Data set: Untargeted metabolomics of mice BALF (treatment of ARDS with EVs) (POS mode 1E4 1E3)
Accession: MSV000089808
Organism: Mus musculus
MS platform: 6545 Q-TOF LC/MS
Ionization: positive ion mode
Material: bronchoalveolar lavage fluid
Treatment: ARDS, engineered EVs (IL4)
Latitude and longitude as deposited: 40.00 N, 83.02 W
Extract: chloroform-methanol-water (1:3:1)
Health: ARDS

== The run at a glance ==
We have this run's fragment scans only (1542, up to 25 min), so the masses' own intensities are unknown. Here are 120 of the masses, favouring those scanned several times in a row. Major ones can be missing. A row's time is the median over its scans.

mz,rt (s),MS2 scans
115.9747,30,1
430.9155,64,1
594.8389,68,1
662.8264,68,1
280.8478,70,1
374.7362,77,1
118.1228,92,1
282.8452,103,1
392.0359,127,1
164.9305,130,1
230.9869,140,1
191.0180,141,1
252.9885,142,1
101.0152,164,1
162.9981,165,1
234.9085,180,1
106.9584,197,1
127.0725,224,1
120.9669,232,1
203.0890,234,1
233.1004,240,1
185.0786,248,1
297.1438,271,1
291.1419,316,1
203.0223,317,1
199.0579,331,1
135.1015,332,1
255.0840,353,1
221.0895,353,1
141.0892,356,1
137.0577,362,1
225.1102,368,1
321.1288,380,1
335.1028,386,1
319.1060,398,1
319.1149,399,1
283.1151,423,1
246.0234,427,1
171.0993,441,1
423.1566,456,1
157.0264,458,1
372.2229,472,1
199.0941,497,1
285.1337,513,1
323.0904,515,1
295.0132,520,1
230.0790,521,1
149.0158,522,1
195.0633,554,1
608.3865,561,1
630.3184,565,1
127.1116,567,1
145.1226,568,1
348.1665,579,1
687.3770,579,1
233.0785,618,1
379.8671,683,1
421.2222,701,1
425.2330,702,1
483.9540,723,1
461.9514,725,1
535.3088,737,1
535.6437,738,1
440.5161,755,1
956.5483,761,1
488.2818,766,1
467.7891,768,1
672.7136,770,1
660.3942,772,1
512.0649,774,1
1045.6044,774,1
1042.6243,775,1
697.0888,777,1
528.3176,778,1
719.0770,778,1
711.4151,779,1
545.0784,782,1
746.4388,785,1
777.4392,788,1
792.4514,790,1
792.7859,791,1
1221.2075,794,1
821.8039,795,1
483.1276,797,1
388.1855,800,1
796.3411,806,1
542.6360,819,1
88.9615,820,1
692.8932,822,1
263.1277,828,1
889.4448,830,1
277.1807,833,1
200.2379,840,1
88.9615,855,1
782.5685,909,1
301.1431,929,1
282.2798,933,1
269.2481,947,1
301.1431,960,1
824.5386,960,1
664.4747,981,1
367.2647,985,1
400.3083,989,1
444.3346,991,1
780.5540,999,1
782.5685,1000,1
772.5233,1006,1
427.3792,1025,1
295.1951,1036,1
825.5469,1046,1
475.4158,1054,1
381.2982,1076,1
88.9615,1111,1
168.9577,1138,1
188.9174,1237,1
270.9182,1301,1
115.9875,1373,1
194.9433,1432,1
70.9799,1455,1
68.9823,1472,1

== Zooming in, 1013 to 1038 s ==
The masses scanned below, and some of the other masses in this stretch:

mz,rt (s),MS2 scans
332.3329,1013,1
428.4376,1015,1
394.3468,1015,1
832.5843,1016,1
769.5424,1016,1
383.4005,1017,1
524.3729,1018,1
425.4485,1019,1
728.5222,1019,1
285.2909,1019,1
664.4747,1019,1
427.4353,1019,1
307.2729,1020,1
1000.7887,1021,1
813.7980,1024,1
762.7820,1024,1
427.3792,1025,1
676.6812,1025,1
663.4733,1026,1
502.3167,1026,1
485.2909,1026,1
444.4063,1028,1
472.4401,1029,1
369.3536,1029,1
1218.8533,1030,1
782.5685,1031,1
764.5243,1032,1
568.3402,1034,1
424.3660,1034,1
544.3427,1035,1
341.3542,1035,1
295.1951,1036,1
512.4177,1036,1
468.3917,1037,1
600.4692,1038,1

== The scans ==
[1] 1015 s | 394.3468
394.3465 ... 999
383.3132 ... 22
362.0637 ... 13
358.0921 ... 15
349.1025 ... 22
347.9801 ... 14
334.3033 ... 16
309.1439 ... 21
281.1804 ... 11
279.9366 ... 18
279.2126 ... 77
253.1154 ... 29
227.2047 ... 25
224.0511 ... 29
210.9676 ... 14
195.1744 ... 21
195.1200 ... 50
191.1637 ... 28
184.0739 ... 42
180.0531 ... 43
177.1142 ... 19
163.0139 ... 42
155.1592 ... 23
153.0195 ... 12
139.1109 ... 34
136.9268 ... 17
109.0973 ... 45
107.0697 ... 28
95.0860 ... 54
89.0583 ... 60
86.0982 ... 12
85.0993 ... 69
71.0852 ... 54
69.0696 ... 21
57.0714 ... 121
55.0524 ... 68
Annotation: No formula scored well. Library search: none.

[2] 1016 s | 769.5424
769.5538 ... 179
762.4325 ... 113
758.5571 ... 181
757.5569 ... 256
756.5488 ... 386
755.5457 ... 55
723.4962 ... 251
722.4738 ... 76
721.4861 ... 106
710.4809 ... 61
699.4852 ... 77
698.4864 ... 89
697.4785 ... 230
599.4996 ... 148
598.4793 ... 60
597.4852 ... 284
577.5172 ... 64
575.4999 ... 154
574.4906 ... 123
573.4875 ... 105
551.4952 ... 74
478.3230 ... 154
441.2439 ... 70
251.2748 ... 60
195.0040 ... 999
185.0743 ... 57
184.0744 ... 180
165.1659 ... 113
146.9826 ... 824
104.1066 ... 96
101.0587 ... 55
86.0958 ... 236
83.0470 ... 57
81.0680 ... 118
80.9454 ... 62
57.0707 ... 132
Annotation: No formula scored well. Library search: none.

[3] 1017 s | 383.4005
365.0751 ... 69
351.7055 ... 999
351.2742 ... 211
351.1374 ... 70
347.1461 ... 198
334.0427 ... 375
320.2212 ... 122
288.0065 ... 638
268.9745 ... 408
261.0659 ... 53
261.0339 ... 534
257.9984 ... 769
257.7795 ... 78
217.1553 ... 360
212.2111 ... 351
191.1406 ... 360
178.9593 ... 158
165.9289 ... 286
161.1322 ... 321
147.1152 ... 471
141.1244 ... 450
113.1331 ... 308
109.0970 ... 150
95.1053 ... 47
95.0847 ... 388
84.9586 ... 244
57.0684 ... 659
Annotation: No formula scored well. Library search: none.

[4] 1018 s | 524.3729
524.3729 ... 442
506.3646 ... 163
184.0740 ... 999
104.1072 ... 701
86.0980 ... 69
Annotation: Lipid: LPC 18:0 (C26H54NO7P, [M+H]+).
Annotated peaks:
- 524.3729 precursor
- 184.0740 C5H15NO4P+
- 104.1072 C5H14NO+

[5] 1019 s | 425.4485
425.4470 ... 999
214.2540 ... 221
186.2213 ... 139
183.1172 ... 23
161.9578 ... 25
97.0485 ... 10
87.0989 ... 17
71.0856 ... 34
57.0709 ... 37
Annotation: [M+H]+ of C27H56N2O; probably 1-dodecyl-3-tetradecylurea, CCCCCCCCCCCCCCNC(=O)NCCCCCCCCCCCC or a near isomer. Likely class: Organic carbonic acids and derivatives.
Annotated peaks:
- 425.4470 precursor
- 214.2540 C14H32N+
- 186.2213 C12H28N+
- 71.0856 C5H11+

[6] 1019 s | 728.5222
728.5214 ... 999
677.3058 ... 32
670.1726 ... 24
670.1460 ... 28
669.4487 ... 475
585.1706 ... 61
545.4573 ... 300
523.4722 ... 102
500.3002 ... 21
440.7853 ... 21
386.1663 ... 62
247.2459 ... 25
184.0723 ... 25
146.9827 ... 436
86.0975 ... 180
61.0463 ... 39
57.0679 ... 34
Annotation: C38H76NNaO8P+; most likely C38H76NO8P as [M+Na]+. No structure assigned. Likely class: Glycerophospholipids.
Annotated peaks:
- 728.5214 precursor
- 669.4487 C35H67NaO8P+ (C3H9N lost)
- 545.4573 C35H61O4+
- 146.9827 C2H5NaO4P+

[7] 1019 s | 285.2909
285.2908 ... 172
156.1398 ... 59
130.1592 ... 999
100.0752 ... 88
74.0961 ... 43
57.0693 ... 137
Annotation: Likely 1,1,3,3-Tetrabutylurea, CCCCN(CCCC)C(O)=[N+](CCCC)CCCC (C17H36N2O, [M+H]+).
Annotated peaks:
- 285.2908 precursor
- 130.1592 C8H20N+ (piece *N(CCCC)CCCC)
- 100.0752 C5H10NO+
- 74.0961 C4H12N+
- 57.0693 C4H9+ (piece *CCCC)
Ranked candidates for C17H37N2O [M+H]+:
- 0.72 1,1,3,3-Tetrabutylurea, CCCCN(CCCC)C(O)=[N+](CCCC)CCCC
- 0.28 something else

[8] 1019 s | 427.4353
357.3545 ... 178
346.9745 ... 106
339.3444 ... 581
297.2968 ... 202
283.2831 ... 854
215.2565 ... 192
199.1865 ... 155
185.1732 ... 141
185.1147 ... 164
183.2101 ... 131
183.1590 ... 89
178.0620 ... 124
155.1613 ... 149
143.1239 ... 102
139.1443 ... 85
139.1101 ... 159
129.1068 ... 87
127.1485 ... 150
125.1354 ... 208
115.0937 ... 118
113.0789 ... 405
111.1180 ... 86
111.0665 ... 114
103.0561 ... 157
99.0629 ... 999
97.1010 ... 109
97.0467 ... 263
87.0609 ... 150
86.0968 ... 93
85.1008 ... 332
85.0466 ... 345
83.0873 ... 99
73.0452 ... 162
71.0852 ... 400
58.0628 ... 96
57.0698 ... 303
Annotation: No formula scored well. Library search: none.

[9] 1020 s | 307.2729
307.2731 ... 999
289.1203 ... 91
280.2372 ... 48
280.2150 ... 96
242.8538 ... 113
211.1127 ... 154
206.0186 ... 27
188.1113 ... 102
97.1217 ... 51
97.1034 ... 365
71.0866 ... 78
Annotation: Appears at about the same time as scan 7, and together they fit one molecule, C17H36N2O, as [M+H]+ there and [M+Na]+ here. So this ion is probably C17H36N2NaO+.

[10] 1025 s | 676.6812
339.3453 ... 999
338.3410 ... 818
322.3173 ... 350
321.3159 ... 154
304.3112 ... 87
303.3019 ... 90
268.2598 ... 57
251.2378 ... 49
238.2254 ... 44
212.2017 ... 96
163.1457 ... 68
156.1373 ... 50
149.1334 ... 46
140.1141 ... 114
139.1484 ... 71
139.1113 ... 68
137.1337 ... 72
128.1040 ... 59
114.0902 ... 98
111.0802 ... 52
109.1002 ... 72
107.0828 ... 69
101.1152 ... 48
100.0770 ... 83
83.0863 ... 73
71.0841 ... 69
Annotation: No formula scored well. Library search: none.

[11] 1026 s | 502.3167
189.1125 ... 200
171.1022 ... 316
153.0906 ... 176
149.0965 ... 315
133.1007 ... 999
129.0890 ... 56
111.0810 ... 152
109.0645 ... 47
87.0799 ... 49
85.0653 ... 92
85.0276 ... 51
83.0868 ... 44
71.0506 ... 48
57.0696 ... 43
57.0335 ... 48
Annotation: Likely CCCc1ccc(C2OC(C(O)CO)C3OC(c4ccc(CCC)cc4)OC(CCC)C3O2)cc1 (C29H40O6, [M+NH4]+). Likely class: Benzene and substituted derivatives.
Annotated peaks:
- 189.1125 C9H17O4+
- 171.1022 C9H15O3+
- 153.0906 C9H13O2+
- 149.0965 C10H13O+
- 133.1007 C10H13+
- 111.0810 C7H11O+
- 109.0645 C7H9O+
- 87.0799 C5H11O+
- 85.0653 C5H9O+
- 85.0276 C4H5O2+
- 57.0696 C4H9+
- 57.0335 C3H5O+
Ranked candidates for C29H40O6 [M+NH4]+:
- 0.80 CCCc1ccc(C2OC(C(O)CO)C3OC(c4ccc(CCC)cc4)OC(CCC)C3O2)cc1
- 0.20 something else

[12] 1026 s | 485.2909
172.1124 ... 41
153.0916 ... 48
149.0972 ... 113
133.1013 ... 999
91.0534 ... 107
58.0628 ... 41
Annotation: Elutes with scan 11, and the two masses fit one molecule, C29H40O6, as [M+NH4]+ there and [M+H]+ here. Tentatively CCCc1ccc(C2OC(C(O)CO)C3OC(c4ccc(CCC)cc4)OC(CCC)C3O2)cc1 or a related isomer (C29H40O6, [M+H]+). Another ion of the same compound would help confirm this.
Annotated peaks:
- 153.0916 C9H13O2+
- 149.0972 C10H13O+
- 133.1013 C10H13+
- 91.0534 C7H7+

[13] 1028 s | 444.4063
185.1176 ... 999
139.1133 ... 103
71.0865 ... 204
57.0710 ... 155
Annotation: Tentative composition C26H54NO4+. Another ion of the same compound would help confirm this.
Annotated peaks:
- 185.1176 C10H17O3+
- 71.0865 C5H11+

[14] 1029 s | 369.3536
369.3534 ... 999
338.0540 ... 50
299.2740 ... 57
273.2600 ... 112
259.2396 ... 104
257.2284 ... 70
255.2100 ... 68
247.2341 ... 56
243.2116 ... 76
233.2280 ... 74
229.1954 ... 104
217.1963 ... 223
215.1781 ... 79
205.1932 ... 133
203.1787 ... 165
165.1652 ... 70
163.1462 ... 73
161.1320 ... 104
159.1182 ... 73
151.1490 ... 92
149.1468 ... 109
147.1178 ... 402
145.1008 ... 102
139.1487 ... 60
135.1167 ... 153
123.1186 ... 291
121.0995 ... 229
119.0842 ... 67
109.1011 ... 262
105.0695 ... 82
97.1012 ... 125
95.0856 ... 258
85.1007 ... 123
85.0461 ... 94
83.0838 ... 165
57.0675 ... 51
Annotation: Tentative composition C27H45+.
Annotated peaks:
- 369.3534 precursor
- 299.2740 C22H35+ (C5H10 lost)
- 255.2100 C19H27+
- 243.2116 C18H27+
- 229.1954 C17H25+
- 217.1963 C16H25+
- 203.1787 C15H23+
- 161.1320 C12H17+
- 151.1490 C11H19+
- 147.1178 C11H15+
- 145.1008 C11H13+
- 139.1487 C10H19+
- 135.1167 C10H15+
- 109.1011 C8H13+
- 105.0695 C8H9+
- 97.1012 C7H13+
- 95.0856 C7H11+
- 85.1007 C6H13+
Ranked candidates:
- 0.10 Cholesterol, CC(C)CCCC(C)C1CCC2C3CC=C4CC(O)CCC4(C)C3CCC12C as [M+H-H2O]+
- 0.03 CC(C)=CCCC(C)C1CCC2C3CC=C4CCCCC4(C)C3CCC12C as [M+H]+
- 0.03 Cholesta-3,5-diene, CC(C)CCCC(C)C1CCC2C3CC=C4C=CCCC4(C)C3CCC12C as [M+H]+
- 0.84 something else

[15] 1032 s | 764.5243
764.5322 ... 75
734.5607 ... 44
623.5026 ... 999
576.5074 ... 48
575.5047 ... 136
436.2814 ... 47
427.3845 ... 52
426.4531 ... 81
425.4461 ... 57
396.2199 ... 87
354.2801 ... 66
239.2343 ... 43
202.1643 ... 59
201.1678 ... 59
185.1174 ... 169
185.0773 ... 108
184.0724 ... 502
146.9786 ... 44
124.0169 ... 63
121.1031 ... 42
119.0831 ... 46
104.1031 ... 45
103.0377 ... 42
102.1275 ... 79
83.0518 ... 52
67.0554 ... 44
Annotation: Ion formula C43H75NO8P+; adduct and structure open.

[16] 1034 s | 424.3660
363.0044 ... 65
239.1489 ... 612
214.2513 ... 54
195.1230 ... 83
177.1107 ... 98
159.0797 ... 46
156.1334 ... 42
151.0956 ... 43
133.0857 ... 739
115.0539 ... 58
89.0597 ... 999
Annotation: [M+NH4]+ of C22H46O6; probably Laureth-5, CCCCCCCCCCCCOCCOCCOCCOCCOCCO or a near isomer. Likely class: Organooxygen compounds.
Annotated peaks:
- 239.1489 C10H23O6+
- 195.1230 C8H19O5+
- 115.0539 C9H7+
Ranked candidates for C22H46O6 [M+NH4]+:
- 0.48 Laureth-5, CCCCCCCCCCCCOCCOCCOCCOCCOCCO
- 0.17 CCCCCCCCCCC(C)OCCOCCOCCOCCOCCO
- 0.09 CCCCCCCCCC(CC)OCCOCCOCCOCCOCCO
- 0.04 CCCCCCCC(CCCC)OCCOCCOCCOCCOCCO
- 0.22 something else

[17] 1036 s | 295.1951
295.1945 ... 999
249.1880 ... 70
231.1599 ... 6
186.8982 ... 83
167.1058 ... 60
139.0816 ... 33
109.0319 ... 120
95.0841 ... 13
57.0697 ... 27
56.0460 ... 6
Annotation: Tentative composition C14H31O4S+.
Annotated peaks:
- 295.1945 precursor
- 249.1880 C13H29O2S+ (CH2O2 lost)
- 231.1599 C12H23O4+
- 109.0319 C3H9O2S+
- 57.0697 C4H9+
Ranked candidates for C14H30O4S [M+H]+:
- 0.46 sodium-tetradecyl-sulfate, CCCCC(CC)CCC(CC(C)C)OS(=O)(=O)O
- 0.54 something else

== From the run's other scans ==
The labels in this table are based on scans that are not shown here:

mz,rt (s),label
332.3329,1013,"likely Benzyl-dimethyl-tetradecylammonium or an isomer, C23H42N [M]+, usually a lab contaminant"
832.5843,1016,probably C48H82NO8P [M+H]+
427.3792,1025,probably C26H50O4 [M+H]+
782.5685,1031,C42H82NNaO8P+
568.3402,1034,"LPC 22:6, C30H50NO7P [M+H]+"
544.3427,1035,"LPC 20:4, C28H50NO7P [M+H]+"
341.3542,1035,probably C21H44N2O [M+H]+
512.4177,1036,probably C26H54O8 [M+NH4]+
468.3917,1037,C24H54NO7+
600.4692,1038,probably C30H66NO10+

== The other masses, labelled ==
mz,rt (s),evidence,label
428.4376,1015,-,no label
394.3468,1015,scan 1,no label
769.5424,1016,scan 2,no label
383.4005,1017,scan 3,no label
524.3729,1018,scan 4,"LPC 18:0, C26H54NO7P [M+H]+"
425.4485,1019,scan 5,"likely 1-dodecyl-3-tetradecylurea or an isomer, C27H56N2O [M+H]+, usually a lab contaminant"
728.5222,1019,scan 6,probably C38H76NO8P [M+Na]+
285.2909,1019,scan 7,"likely 1,1,3,3-Tetrabutylurea, C17H36N2O [M+H]+, usually a lab contaminant"
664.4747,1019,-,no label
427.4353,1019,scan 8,no label
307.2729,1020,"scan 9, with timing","probably [M+Na]+ of the molecule that gives 285.2909 (likely 1,1,3,3-Tetrabutylurea), usually a lab contaminant"
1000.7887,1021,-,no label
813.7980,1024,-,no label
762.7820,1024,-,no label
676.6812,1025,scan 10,no label
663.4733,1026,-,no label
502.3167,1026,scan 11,"likely CCCc1ccc(C2OC(C(O)CO)C3OC(c4ccc(CCC)cc4)OC(CCC)C3O2)cc1, C29H40O6 [M+NH4]+"
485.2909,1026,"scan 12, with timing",probably [M+H]+ of the molecule that gives 502.3167 (C29H40O6)
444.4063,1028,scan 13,tentatively C26H54NO4+
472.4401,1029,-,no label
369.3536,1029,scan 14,tentatively C27H45+
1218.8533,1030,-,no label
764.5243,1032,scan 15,probably C43H75NO8P+
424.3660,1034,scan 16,"likely Laureth-5 or an isomer, C22H46O6 [M+NH4]+, usually a lab contaminant"
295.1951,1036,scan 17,tentatively C14H31O4S+

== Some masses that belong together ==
- At 1019 s, 2 masses probably come from one molecule, likely 1,1,3,3-Tetrabutylurea (C17H36N2O), usually a lab contaminant: 285.2909 [M+H]+ and 307.2729 [M+Na]+.
- At 1026 s, 2 masses probably come from one molecule, likely CCCc1ccc(C2OC(C(O)CO)C3OC(c4ccc(CCC)cc4)OC(CCC)C3O2)cc1 (C29H40O6): 502.3167 [M+NH4]+ and 485.2909 [M+H]+.